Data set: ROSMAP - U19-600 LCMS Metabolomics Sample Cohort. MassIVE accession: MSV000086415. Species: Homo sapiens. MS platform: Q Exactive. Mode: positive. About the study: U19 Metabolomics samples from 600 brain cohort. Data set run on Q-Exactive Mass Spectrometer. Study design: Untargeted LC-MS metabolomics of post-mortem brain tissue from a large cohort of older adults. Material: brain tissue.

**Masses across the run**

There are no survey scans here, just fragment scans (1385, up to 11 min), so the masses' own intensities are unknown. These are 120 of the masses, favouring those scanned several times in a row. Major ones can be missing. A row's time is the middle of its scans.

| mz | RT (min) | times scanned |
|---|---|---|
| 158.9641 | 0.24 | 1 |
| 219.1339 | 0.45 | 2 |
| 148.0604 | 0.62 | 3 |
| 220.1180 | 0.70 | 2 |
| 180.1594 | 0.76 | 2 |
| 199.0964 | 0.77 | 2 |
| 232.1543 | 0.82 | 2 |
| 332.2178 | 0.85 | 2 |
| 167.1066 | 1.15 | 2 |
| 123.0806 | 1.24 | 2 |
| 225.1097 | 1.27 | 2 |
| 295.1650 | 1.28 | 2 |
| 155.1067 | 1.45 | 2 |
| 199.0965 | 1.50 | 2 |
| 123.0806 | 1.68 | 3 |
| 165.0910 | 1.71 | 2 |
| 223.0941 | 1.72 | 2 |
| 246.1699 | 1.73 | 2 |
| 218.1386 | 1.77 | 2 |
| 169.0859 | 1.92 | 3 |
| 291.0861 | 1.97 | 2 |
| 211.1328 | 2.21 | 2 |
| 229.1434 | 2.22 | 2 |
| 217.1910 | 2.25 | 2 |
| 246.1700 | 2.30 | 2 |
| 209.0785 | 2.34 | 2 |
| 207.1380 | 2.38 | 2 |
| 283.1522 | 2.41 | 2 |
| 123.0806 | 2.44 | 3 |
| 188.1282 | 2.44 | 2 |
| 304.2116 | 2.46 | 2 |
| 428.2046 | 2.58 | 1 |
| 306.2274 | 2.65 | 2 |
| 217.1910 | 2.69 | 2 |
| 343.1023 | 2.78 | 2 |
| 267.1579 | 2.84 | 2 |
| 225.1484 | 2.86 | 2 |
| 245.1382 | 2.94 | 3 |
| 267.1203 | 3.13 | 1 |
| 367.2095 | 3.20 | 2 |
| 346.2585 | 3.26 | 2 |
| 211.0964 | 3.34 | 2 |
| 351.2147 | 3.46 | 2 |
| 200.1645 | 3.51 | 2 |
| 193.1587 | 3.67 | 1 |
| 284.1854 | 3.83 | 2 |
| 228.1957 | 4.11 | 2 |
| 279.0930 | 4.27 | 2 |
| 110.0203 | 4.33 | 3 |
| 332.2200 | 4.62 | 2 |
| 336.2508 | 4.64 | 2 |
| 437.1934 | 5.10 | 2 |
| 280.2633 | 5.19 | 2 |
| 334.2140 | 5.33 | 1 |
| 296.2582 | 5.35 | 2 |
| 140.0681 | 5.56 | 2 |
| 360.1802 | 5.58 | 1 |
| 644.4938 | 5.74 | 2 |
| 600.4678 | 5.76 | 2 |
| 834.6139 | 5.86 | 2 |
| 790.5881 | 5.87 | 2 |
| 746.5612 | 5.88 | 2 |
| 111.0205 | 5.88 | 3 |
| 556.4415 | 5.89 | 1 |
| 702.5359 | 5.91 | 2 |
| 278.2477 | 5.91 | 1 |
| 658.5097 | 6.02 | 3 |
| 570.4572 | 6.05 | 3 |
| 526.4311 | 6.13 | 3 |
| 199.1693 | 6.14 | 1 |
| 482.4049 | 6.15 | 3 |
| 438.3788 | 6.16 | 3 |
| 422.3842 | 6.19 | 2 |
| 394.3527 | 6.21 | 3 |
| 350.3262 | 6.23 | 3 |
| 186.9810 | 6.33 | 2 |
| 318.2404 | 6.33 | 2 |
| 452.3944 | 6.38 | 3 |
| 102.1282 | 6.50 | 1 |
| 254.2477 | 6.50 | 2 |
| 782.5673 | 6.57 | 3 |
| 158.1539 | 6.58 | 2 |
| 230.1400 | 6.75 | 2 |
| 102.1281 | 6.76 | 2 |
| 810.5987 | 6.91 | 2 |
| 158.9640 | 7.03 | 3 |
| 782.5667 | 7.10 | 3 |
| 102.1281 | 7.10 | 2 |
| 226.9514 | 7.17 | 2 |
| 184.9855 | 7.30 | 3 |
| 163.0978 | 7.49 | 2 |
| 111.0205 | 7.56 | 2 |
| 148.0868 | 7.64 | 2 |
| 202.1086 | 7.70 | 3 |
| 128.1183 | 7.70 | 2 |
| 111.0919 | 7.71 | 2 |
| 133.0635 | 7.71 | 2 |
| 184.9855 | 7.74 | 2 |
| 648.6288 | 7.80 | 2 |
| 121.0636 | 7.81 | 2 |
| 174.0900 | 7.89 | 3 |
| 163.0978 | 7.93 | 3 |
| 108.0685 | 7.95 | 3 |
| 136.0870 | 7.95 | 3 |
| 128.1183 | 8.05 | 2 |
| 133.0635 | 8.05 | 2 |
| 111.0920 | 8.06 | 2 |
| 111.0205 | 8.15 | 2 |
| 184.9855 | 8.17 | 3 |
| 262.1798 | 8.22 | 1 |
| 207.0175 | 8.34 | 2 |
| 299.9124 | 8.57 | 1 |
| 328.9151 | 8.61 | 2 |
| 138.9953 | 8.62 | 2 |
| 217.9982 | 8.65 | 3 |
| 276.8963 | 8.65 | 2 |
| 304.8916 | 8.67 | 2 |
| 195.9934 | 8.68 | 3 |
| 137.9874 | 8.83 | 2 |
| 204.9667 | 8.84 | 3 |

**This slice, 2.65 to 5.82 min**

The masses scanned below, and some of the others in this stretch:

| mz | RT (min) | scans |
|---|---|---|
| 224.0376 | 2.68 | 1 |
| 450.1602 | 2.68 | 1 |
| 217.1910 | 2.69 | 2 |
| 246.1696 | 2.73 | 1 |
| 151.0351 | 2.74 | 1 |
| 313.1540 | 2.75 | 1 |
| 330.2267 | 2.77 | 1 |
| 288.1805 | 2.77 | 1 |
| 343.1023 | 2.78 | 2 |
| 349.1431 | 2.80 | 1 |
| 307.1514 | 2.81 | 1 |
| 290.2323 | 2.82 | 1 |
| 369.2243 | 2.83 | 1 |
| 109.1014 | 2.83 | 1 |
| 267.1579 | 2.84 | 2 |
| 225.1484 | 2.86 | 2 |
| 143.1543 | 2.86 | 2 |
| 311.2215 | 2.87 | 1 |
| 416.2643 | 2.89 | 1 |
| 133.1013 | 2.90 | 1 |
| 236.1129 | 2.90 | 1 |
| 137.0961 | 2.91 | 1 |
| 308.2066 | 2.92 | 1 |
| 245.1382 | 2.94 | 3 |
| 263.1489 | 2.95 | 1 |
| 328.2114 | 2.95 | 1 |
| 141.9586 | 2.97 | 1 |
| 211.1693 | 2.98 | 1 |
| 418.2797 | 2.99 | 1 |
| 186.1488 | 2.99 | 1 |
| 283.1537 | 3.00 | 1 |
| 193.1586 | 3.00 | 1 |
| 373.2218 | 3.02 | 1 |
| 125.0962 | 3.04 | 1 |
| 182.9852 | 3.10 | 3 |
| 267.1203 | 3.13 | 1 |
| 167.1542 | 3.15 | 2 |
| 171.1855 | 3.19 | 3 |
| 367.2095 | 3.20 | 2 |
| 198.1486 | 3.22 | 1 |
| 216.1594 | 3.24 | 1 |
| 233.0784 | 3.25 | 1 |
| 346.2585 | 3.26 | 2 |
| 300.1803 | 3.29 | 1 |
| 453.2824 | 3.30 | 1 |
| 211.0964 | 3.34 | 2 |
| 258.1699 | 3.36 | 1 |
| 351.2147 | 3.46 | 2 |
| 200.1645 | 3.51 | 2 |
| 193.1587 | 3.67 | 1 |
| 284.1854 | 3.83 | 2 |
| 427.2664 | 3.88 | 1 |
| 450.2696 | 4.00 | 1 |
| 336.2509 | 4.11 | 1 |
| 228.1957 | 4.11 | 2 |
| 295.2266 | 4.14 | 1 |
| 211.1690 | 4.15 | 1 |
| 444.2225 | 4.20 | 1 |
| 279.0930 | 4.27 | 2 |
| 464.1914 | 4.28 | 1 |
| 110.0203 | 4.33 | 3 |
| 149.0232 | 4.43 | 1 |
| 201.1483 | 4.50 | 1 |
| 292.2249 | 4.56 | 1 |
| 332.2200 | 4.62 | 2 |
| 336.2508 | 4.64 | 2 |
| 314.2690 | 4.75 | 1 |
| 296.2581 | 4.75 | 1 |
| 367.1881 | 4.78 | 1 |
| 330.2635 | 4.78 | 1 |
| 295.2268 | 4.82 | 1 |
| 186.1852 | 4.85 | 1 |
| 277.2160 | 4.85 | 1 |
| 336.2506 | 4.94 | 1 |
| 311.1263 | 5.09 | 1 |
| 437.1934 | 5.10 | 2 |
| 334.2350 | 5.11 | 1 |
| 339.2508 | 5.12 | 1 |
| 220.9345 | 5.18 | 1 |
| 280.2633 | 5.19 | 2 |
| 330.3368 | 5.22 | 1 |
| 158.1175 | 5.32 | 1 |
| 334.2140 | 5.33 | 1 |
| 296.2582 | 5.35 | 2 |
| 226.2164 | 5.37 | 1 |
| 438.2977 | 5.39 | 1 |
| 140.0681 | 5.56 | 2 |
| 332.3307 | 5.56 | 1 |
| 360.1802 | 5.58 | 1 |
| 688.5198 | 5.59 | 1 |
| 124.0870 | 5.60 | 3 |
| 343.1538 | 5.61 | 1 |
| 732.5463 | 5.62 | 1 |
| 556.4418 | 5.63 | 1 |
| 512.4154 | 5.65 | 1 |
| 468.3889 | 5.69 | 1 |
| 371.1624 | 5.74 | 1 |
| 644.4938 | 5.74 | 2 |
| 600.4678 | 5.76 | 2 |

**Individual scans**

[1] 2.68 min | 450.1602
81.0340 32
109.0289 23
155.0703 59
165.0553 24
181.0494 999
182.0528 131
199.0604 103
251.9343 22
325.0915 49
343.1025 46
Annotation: The ion is C18H28NO12+. Confidence 0.94.
Peak formulas, by exact mass: m/z 155.0703 C8H11O3+ | m/z 181.0494 C9H9O4+ | m/z 199.0604 C9H11O5+ | m/z 325.0915 C15H17O8+ | m/z 343.1025 C15H19O9+ (loss of C3H9NO3)

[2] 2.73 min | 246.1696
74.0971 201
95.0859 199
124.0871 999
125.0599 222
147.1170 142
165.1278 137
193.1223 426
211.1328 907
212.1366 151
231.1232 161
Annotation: The ion is C12H24NO4+. Confidence 1.00.
Peak formulas, by exact mass: m/z 95.0859 C7H11+ (loss of C5H13NO4) | m/z 125.0599 C7H9O2+ | m/z 147.1170 C11H15+ | m/z 165.1278 C11H17O+ | m/z 193.1223 C12H17O2+ (loss of 2 H2O + NH3) | m/z 211.1328 C12H19O3+ (loss of H2O + NH3)

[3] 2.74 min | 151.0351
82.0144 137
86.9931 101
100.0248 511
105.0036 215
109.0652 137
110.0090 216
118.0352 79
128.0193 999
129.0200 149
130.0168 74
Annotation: Probably not a sample metabolite as such: magnesium adduct ion, MgC5H7N2O2+. Confidence 0.79.

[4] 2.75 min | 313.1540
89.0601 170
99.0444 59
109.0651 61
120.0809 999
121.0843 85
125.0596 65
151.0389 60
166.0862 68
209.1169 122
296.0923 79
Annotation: Likely Phe-Phe, NC(Cc1ccccc1)C(=O)NC(Cc1ccccc1)C(=O)O or a close isomer (C18H20N2O3, [M+H]+). Confidence 0.70. Class: Carboxylic acids and derivatives. A better scan would help confirm this.
Peak formulas, by exact mass: m/z 99.0444 C5H7O2+ | m/z 109.0651 C7H9O+ | m/z 120.0809 C8H10N+ (loss of C10H11NO3) | m/z 125.0596 C7H9O2+ (loss of C11H12N2O) | m/z 151.0389 C8H7O3+ (loss of C10H14N2) | m/z 166.0862 C9H12NO2+ (loss of C9H9NO) | m/z 209.1169 C12H17O3+ (loss of C6H4N2)

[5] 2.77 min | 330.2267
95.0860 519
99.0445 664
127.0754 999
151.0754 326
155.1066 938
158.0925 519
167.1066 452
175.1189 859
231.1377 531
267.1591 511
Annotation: Best ion formula, uncertain: C17H32NO5+. A better scan would help confirm this. Confidence 0.89.
Peak formulas, by exact mass: m/z 95.0860 C7H11+ | m/z 99.0445 C5H7O2+ | m/z 127.0754 C7H11O2+ | m/z 151.0754 C9H11O2+ | m/z 155.1066 C9H15O2+ (loss of C8H17NO3) | m/z 167.1066 C10H15O2+ (loss of C7H17NO3) | m/z 231.1377 C15H19O2+ | m/z 267.1591 C15H23O4+

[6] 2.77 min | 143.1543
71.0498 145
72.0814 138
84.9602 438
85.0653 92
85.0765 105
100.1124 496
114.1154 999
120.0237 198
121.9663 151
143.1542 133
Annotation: C8H19N2+; most likely C8H18N2 as [M+H]+. No structure assigned. Confidence 0.82.
Peak formulas, by exact mass: m/z 72.0814 C4H10N+ (loss of C4H9N) | m/z 85.0765 C4H9N2+ (loss of C4H10) | m/z 100.1124 C6H14N+ (loss of C2H5N) | m/z 143.1542 C8H19N2+ precursor

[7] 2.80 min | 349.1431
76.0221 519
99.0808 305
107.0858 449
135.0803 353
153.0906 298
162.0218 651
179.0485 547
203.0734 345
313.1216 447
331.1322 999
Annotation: C14H25N2O6S+; most likely C14H24N2O6S as [M+H]+. No structure assigned. Confidence 0.88. Class: Carboxylic acids and derivatives.
Peak formulas, by exact mass: m/z 76.0221 C2H6NS+ | m/z 99.0808 C6H11O+ | m/z 107.0858 C8H11+ | m/z 135.0803 C9H11O+ | m/z 153.0906 C9H13O2+ (loss of C5H12N2O4S) | m/z 162.0218 C5H8NO3S+ (loss of C9H17NO3) | m/z 203.0734 C9H15O3S+ (loss of C5H10N2O3) | m/z 313.1216 C14H21N2O4S+ (loss of 2 H2O) | m/z 331.1322 C14H23N2O5S+ (loss of H2O)
Candidates for C14H24N2O6S [M+H]+, with the chance of each: CCCCCC(=O)C(CC(=O)O)SCC(N)C(=O)NCC(=O)O (in silico), p=0.10 | none of these, p=0.90

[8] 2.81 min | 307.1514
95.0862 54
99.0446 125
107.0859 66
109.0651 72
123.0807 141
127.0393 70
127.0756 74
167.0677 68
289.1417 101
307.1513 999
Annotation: Best ion formula, uncertain: C15H24NaO5+. Confidence 0.84.
Peak formulas, by exact mass: m/z 95.0862 C7H11+ | m/z 99.0446 C5H7O2+ | m/z 107.0859 C8H11+ | m/z 109.0651 C7H9O+ (loss of C8H15NaO4) | m/z 123.0807 C8H11O+ (loss of C7H13NaO4) | m/z 127.0393 C6H7O3+ (loss of C9H17NaO2) | m/z 127.0756 C7H11O2+ (loss of C8H13NaO3) | m/z 167.0677 C7H12NaO3+ (loss of C8H12O2) | m/z 289.1417 C15H22NaO4+ (loss of H2O) | m/z 307.1513 C15H24NaO5+ precursor

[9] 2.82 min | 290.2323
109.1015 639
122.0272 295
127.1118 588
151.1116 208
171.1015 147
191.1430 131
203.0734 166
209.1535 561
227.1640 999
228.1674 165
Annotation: C15H32NO4+; most likely C15H28O4 as [M+NH4]+. No structure assigned. Confidence 0.83.
Peak formulas, by exact mass: m/z 109.1015 C8H13+ | m/z 127.1118 C8H15O+ (loss of C7H17NO3) | m/z 151.1116 C10H15O+ | m/z 191.1430 C13H19O+ | m/z 209.1535 C13H21O2+ | m/z 227.1640 C13H23O3+

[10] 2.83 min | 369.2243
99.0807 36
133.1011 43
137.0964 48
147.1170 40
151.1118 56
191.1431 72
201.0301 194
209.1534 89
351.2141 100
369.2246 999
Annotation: Best ion formula, uncertain: C18H34NaO6+. Confidence 0.74. Class: Fatty Acyls. A better scan would help confirm this.
Peak formulas, by exact mass: m/z 99.0807 C6H11O+ | m/z 133.1011 C10H13+ | m/z 137.0964 C9H13O+ | m/z 147.1170 C11H15+ | m/z 151.1118 C10H15O+ | m/z 191.1431 C13H19O+ | m/z 209.1534 C13H21O2+ | m/z 351.2141 C18H32NaO5+ (loss of H2O) | m/z 369.2246 C18H34NaO6+ precursor
Candidates for C18H34O6 [M+Na]+, with the chance of each: Sorbitan monolaurate, CCCCCCCCCCCC(=O)OCC(O)C1OCC(O)C1O, p=0.22 | none of these, p=0.78

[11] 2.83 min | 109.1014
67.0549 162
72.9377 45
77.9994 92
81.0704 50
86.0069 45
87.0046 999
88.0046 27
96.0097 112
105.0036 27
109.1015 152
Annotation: The ion is C8H13+. A better scan would help confirm this. Much of the strong signal is not assigned to this ion.

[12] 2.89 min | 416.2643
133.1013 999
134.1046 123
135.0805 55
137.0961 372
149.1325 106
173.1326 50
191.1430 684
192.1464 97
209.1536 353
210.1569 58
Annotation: C21H38NO7+; most likely C21H34O7 as [M+NH4]+. No structure assigned. Confidence 0.73.
Peak formulas, by exact mass: m/z 133.1013 C10H13+ | m/z 135.0805 C9H11O+ | m/z 137.0961 C9H13O+ | m/z 149.1325 C11H17+ | m/z 173.1326 C13H17+ | m/z 191.1430 C13H19O+ | m/z 209.1536 C13H21O2+

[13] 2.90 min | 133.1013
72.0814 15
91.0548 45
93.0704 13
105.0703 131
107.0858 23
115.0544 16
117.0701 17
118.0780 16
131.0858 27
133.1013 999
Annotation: The ion is C10H13+. Confidence 1.00.
Peak formulas, by exact mass: m/z 91.0548 C7H7+ (loss of C3H6) | m/z 93.0704 C7H9+ (loss of C3H4) | m/z 105.0703 C8H9+ (loss of C2H4) | m/z 107.0858 C8H11+ (loss of C2H2) | m/z 117.0701 C9H9+ (loss of CH4) | m/z 118.0780 C9H10+• | m/z 133.1013 C10H13+ precursor

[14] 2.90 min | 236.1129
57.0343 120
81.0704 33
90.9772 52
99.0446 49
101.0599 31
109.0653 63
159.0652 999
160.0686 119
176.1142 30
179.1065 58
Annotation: Likely triacetin, CC(=O)OCC(COC(C)=O)OC(C)=O (C9H14O6, [M+NH4]+). Confidence 0.87.
Peak formulas, by exact mass: m/z 57.0343 C3H5O+ (loss of C6H13NO5) | m/z 99.0446 C5H7O2+ (loss of C4H11NO4) | m/z 109.0653 C7H9O+ | m/z 159.0652 C7H11O4+ (loss of C2H7NO2)
Candidates for C9H14O6 [M+NH4]+, with the chance of each: triacetin, CC(=O)OCC(COC(C)=O)OC(C)=O, p=0.87 | none of these, p=0.13

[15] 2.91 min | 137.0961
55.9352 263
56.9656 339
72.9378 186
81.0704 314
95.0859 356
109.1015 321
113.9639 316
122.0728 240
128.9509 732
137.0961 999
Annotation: C9H13O+; most likely C9H12O as [M+H]+. No structure assigned.

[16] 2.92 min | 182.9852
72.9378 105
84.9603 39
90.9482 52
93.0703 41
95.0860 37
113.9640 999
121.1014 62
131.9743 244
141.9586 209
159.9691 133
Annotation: Likely inorganic or metal-containing ion. Confidence 0.80.

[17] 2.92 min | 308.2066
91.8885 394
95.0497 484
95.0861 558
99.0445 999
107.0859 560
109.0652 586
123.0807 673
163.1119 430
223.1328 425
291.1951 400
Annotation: Best ion formula, uncertain: C14H30NO6+. Confidence 0.55.
Peak formulas, by exact mass: m/z 95.0497 C6H7O+ | m/z 95.0861 C7H11+ | m/z 99.0445 C5H7O2+ | m/z 107.0859 C8H11+ | m/z 109.0652 C7H9O+ | m/z 123.0807 C8H11O+ | m/z 163.1119 C11H15O+ | m/z 223.1328 C13H19O3+

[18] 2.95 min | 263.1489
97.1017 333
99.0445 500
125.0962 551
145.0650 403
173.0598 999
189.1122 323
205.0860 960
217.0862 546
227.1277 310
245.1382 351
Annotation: The ion is C12H23O6+. Confidence 0.99.
Peak formulas, by exact mass: m/z 97.1017 C7H13+ (loss of C5H10O6) | m/z 99.0445 C5H7O2+ (loss of C7H16O4) | m/z 125.0962 C8H13O+ (loss of C4H10O5) | m/z 145.0650 C10H9O+ | m/z 189.1122 C9H17O4+ (loss of C3H6O2) | m/z 227.1277 C12H19O4+ (loss of 2 H2O) | m/z 245.1382 C12H21O5+ (loss of H2O)

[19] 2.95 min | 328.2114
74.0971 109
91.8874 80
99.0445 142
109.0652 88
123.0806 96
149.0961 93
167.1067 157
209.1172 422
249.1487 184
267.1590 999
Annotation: The ion is C17H30NO5+. Confidence 0.99.
Peak formulas, by exact mass: m/z 99.0445 C5H7O2+ | m/z 109.0652 C7H9O+ | m/z 123.0806 C8H11O+ | m/z 149.0961 C10H13O+ (loss of C7H17NO4) | m/z 167.1067 C10H15O2+ (loss of C7H15NO3) | m/z 209.1172 C12H17O3+ (loss of C5H13NO2) | m/z 249.1487 C15H21O3+ | m/z 267.1590 C15H23O4+ (loss of C2H7NO)

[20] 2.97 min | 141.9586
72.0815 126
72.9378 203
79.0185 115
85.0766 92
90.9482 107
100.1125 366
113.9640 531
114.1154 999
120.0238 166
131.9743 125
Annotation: Probably not a sample metabolite as such: iron adduct ion, FeC3H4NO2+. A better scan would help confirm this. Confidence 0.95.

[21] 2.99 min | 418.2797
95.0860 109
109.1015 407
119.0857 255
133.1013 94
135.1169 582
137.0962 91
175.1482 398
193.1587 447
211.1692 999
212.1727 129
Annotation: C21H40NO7+; most likely C21H36O7 as [M+NH4]+. No structure assigned. Confidence 0.89.
Peak formulas, by exact mass: m/z 95.0860 C7H11+ | m/z 109.1015 C8H13+ | m/z 119.0857 C9H11+ | m/z 133.1013 C10H13+ | m/z 135.1169 C10H15+ | m/z 137.0962 C9H13O+ | m/z 175.1482 C13H19+ | m/z 193.1587 C13H21O+ | m/z 211.1692 C13H23O2+

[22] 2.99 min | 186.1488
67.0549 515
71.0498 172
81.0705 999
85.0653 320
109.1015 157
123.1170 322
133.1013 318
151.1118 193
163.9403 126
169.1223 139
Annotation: C10H20NO2+; most likely C10H16O2 as [M+NH4]+. No structure assigned. Confidence 0.80.
Peak formulas, by exact mass: m/z 67.0549 C5H7+ (loss of C5H13NO2) | m/z 71.0498 C4H7O+ (loss of C6H13NO) | m/z 81.0705 C6H9+ (loss of C4H11NO2) | m/z 85.0653 C5H9O+ (loss of C5H11NO) | m/z 109.1015 C8H13+ (loss of C2H7NO2) | m/z 123.1170 C9H15+ (loss of CH5NO2) | m/z 133.1013 C10H13+ (loss of 2 H2O + NH3) | m/z 151.1118 C10H15O+ (loss of H2O + NH3) | m/z 169.1223 C10H17O2+ (loss of NH3)

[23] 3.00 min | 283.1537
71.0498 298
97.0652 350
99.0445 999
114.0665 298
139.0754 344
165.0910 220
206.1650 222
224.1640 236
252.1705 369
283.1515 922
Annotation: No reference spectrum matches. No confident formula. By mass alone: 139.0754 C8H11O2+, 114.0665 C4H8N3O+, 99.0445 C5H7O2+, 97.0652 C6H9O+.

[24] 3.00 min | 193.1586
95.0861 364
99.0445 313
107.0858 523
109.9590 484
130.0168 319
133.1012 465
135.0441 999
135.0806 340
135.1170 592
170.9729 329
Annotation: The ion is C13H21O+. Confidence 1.00.
Peak formulas, by exact mass: m/z 95.0861 C7H11+ (loss of C6H10O) | m/z 107.0858 C8H11+ (loss of C5H10O) | m/z 133.1012 C10H13+ (loss of C3H8O) | m/z 135.0806 C9H11O+ (loss of C4H10) | m/z 135.1170 C10H15+ (loss of C3H6O)
Candidates for C13H20O [M+H]+, with the chance of each: Ionone, CC(=O)C=CC1C(C)=CCCC1(C)C, p=0.15 | none of these, p=0.85

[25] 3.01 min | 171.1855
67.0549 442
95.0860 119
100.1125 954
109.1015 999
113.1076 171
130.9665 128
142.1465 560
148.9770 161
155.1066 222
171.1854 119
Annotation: C10H23N2+; most likely C10H22N2 as [M+H]+. No structure assigned. Confidence 0.84.
Peak formulas, by exact mass: m/z 67.0549 C5H7+ | m/z 100.1125 C6H14N+ (loss of C4H9N) | m/z 113.1076 C6H13N2+ (loss of C4H10) | m/z 171.1854 C10H23N2+ precursor

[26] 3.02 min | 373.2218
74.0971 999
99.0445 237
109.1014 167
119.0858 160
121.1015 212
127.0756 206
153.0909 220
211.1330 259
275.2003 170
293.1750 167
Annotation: Best ion formula, uncertain: C19H33O7+. Confidence 0.53.
Peak formulas, by exact mass: m/z 99.0445 C5H7O2+ | m/z 109.1014 C8H13+ | m/z 119.0858 C9H11+ | m/z 121.1015 C9H13+ | m/z 127.0756 C7H11O2+ | m/z 153.0909 C9H13O2+ | m/z 211.1330 C12H19O3+ (loss of C7H14O4) | m/z 275.2003 C18H27O2+ | m/z 293.1750 C17H25O4+

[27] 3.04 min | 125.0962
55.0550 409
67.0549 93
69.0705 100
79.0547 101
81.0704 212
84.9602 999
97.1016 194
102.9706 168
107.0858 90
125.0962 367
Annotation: C8H13O+; most likely C8H12O as [M+H]+. No structure assigned.

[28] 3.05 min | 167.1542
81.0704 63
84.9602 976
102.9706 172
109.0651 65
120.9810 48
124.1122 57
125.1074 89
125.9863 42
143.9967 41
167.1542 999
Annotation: Best ion formula, uncertain: C10H19N2+. The call may need more than this one scan. Much of the strong signal is not assigned to this ion.

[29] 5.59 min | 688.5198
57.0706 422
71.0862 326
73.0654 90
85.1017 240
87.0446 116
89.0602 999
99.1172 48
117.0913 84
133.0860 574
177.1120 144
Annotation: [M+NH4]+ of C34H70O12; a weak lead is CCCCCCCCCCCCOCCOCCOCCOCCOCCOCCOCCOCCOCCOCCOCCO or something close to it. Confidence 0.57. Class: Organooxygen compounds.
Peak formulas, by exact mass: m/z 57.0706 C4H9+ | m/z 71.0862 C5H11+ | m/z 73.0654 C4H9O+ | m/z 85.1017 C6H13+ | m/z 87.0446 C4H7O2+ | m/z 89.0602 C4H9O2+ | m/z 99.1172 C7H15+ | m/z 117.0913 C6H13O2+ | m/z 133.0860 C6H13O3+ | m/z 177.1120 C8H17O4+

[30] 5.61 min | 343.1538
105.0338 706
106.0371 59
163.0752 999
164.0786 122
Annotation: Tentatively Di(propylene glycol) dibenzoate, CC(COCC(C)OC(=O)c1ccccc1)OC(=O)c1ccccc1 (C20H22O5, [M+H]+). Confidence 0.61. Class: Benzene and substituted derivatives.
Peak formulas, by exact mass: m/z 105.0338 C7H5O+ | m/z 163.0752 C10H11O2+ (loss of C10H12O3)
Candidates for C20H22O5 [M+H]+, with the chance of each: Di(propylene glycol) dibenzoate, CC(COCC(C)OC(=O)c1ccccc1)OC(=O)c1ccccc1, p=0.61 | 2-(2-benzoyloxypropoxy)propyl benzoate, CC(COC(=O)c1ccccc1)OCC(C)OC(=O)c1ccccc1, p=0.11 | 3-(3-benzoyloxypropoxy)propyl benzoate, O=C(OCCCOCCCOC(=O)c1ccccc1)c1ccccc1, p=0.10 | 2-(1-benzoyloxypropan-2-yloxy)propyl benzoate, CC(COC(=O)c1ccccc1)OC(C)COC(=O)c1ccccc1, p=0.09 | none of these, p=0.09

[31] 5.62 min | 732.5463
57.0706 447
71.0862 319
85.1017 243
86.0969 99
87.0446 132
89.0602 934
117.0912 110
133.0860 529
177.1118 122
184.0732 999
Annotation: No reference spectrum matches. No confident formula. By mass alone: 133.0860 C6H13O3+, 117.0912 C6H13O2+, 89.0602 C4H9O2+, 87.0446 C4H7O2+, 86.0969 C5H12N+, 85.1017 C6H13+. Often a marker: 133.0860 (polyethylene glycol unit), 89.0602 (polyethylene glycol unit); isomers are possible.

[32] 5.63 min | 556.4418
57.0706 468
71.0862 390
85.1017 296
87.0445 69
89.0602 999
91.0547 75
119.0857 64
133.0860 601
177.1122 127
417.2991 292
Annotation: Likely Octaethylene glycol monododecyl ether, CCCCCCCCCCCCOCCOCCOCCOCCOCCOCCOCCOCCO or a close isomer (C28H58O9, [M+NH4]+). Confidence 0.72. Class: Organooxygen compounds.
Peak formulas, by exact mass: m/z 57.0706 C4H9+ | m/z 71.0862 C5H11+ | m/z 85.1017 C6H13+ | m/z 87.0445 C4H7O2+ | m/z 89.0602 C4H9O2+ | m/z 91.0547 C7H7+ | m/z 119.0857 C9H11+ | m/z 133.0860 C6H13O3+ | m/z 177.1122 C8H17O4+

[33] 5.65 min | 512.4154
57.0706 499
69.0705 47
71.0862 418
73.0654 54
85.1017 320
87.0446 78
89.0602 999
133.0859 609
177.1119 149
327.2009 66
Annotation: [M+NH4]+ of C26H54O8; a weak lead is Dodecylheptaglycol, CCCCCCCCCCCCOCCOCCOCCOCCOCCOCCOCCO or something close to it. Confidence 0.54. Class: Organooxygen compounds.
Peak formulas, by exact mass: m/z 57.0706 C4H9+ | m/z 69.0705 C5H9+ | m/z 71.0862 C5H11+ | m/z 73.0654 C4H9O+ | m/z 85.1017 C6H13+ | m/z 87.0446 C4H7O2+ | m/z 89.0602 C4H9O2+ | m/z 133.0859 C6H13O3+ | m/z 177.1119 C8H17O4+ | m/z 327.2009 C14H31O8+ (loss of C12H27N)

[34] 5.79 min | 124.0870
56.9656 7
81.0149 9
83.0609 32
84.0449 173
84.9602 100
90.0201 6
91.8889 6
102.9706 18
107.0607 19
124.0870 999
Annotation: The ion is C6H10N3+. A better scan would help confirm this.

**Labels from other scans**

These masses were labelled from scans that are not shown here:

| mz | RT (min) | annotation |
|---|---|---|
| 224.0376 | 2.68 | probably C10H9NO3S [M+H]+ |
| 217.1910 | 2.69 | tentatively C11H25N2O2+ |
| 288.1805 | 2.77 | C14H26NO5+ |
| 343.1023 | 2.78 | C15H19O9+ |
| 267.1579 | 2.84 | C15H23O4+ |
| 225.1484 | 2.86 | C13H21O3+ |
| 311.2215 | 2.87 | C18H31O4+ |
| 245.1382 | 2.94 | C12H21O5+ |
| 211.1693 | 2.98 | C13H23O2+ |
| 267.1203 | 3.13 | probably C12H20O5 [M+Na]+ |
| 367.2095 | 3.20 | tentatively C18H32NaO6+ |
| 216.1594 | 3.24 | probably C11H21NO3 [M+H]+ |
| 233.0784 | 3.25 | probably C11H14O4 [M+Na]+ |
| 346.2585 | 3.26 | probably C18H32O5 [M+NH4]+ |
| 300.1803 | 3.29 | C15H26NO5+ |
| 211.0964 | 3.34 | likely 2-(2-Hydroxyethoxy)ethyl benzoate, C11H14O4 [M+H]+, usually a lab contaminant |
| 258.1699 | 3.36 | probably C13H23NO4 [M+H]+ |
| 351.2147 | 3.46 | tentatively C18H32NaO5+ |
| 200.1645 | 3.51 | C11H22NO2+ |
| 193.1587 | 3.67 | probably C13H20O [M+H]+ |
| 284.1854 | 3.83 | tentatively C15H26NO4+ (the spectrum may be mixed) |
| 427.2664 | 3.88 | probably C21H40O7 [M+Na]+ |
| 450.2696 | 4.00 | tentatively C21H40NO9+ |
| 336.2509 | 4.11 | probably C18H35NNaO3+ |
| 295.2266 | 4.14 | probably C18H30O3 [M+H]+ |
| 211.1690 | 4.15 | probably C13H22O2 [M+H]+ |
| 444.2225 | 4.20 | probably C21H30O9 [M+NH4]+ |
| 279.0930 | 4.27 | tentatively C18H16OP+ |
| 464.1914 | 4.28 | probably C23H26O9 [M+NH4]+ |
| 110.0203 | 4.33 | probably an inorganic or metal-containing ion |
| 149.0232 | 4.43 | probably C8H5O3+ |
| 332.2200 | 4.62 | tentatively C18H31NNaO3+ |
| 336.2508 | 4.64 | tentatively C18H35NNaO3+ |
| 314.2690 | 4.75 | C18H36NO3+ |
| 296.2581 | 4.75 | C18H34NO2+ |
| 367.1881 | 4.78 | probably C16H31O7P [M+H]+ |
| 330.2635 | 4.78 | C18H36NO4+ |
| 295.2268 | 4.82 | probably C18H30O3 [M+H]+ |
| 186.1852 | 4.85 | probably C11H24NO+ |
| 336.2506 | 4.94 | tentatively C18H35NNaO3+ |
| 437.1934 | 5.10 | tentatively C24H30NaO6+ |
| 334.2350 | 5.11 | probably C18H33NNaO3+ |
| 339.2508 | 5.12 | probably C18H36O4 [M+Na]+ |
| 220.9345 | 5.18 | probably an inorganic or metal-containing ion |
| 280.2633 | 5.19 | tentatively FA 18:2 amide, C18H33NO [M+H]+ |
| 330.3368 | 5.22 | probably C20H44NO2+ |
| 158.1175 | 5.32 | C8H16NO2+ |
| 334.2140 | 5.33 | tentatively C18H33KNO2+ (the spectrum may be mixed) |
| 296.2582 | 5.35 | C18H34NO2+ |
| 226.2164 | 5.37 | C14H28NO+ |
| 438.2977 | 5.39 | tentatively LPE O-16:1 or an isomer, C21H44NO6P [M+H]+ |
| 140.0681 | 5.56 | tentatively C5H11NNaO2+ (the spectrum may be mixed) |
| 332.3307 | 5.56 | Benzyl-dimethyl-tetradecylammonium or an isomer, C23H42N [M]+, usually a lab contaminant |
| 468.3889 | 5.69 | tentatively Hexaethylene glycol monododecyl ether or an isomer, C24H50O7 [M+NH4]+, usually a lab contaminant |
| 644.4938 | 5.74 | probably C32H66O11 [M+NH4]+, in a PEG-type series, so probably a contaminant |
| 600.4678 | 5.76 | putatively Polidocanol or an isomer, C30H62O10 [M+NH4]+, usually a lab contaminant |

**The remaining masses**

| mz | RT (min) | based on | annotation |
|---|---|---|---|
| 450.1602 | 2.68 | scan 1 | C18H28NO12+ |
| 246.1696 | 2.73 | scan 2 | C12H24NO4+ |
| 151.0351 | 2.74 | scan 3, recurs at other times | probably a magnesium adduct ion (perhaps background, or a peak's tail) |
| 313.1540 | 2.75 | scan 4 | likely Phe-Phe or an isomer, C18H20N2O3 [M+H]+ |
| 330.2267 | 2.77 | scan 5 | tentatively C17H32NO5+ |
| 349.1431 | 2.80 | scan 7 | probably C14H24N2O6S [M+H]+ |
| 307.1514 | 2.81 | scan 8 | tentatively C15H24NaO5+ |
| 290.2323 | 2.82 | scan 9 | probably C15H28O4 [M+NH4]+ |
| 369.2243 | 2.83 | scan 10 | tentatively C18H34NaO6+ |
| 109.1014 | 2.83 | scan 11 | probably C8H13+ (the spectrum may be mixed) |
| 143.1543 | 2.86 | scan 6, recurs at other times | probably C8H18N2 [M+H]+ (perhaps background, or a peak's tail) |
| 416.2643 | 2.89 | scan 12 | probably C21H34O7 [M+NH4]+ |
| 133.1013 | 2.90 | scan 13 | C10H13+ |
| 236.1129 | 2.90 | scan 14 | likely triacetin, C9H14O6 [M+NH4]+ |
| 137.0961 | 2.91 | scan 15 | probably C9H12O [M+H]+ |
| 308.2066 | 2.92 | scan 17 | tentatively C14H30NO6+ |
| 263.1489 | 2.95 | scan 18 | C12H23O6+ |
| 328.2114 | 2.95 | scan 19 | C17H30NO5+ |
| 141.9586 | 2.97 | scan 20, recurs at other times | probably an iron adduct ion (perhaps background, or a peak's tail) |
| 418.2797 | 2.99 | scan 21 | probably C21H36O7 [M+NH4]+ |
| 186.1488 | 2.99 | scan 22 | probably C10H16O2 [M+NH4]+ |
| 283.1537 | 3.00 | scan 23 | unassigned |
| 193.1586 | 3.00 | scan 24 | C13H21O+ |
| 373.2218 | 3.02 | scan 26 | tentatively C19H33O7+ |
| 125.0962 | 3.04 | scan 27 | probably C8H12O [M+H]+ |
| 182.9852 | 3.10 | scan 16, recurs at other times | probably an inorganic or metal-containing ion (perhaps background, or a peak's tail) |
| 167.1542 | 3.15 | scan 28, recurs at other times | tentatively C10H19N2+ (the spectrum may be mixed) (perhaps background, or a peak's tail) |
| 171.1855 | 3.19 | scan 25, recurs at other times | probably C10H22N2 [M+H]+ (perhaps background, or a peak's tail) |
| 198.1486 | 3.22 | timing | probably [M+H-H2O]+ of the molecule that gives 216.1594 (C11H21NO3) |
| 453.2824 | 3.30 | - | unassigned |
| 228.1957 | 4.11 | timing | probably [M+NH4]+ of the molecule that gives 211.1690 (C13H22O2) |
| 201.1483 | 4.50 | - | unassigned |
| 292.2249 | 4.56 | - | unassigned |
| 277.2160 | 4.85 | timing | probably [M+H-H2O]+ of the molecule that gives 295.2268 (C18H30O3) |
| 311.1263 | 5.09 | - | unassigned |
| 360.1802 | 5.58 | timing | probably [M+NH4]+ of the molecule that gives 343.1538 (tentatively Di(propylene glycol) dibenzoate), usually a lab contaminant |
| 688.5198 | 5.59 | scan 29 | tentatively CCCCCCCCCCCCOCCOCCOCCOCCOCCOCCOCCOCCOCCOCCOCCO or an isomer, C34H70O12 [M+NH4]+, usually a lab contaminant |
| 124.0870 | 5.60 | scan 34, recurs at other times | probably C6H10N3+ (perhaps background, or a peak's tail) |
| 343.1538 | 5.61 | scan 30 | tentatively Di(propylene glycol) dibenzoate, C20H22O5 [M+H]+, usually a lab contaminant |
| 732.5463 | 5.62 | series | probably an ethoxylated polymer, in a series with steps of C2H4O |
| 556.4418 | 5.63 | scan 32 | likely Octaethylene glycol monododecyl ether or an isomer, C28H58O9 [M+NH4]+, usually a lab contaminant |
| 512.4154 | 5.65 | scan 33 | tentatively Dodecylheptaglycol or an isomer, C26H54O8 [M+NH4]+, usually a lab contaminant |
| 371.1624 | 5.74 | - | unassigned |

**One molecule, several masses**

- At 3.24 min, 2 masses probably come from one molecule, C11H21NO3: 216.1594 [M+H]+ and 198.1486 [M+H-H2O]+.
- At 4.15 min, 2 masses probably come from one molecule, C13H22O2: 211.1690 [M+H]+ and 228.1957 [M+NH4]+.
- At 4.82 min, 2 masses probably come from one molecule, C18H30O3: 295.2268 [M+H]+ and 277.2160 [M+H-H2O]+.
- At 5.61 min, 2 masses probably come from one molecule, tentatively Di(propylene glycol) dibenzoate (C20H22O5), usually a lab contaminant: 343.1538 [M+H]+ and 360.1802 [M+NH4]+.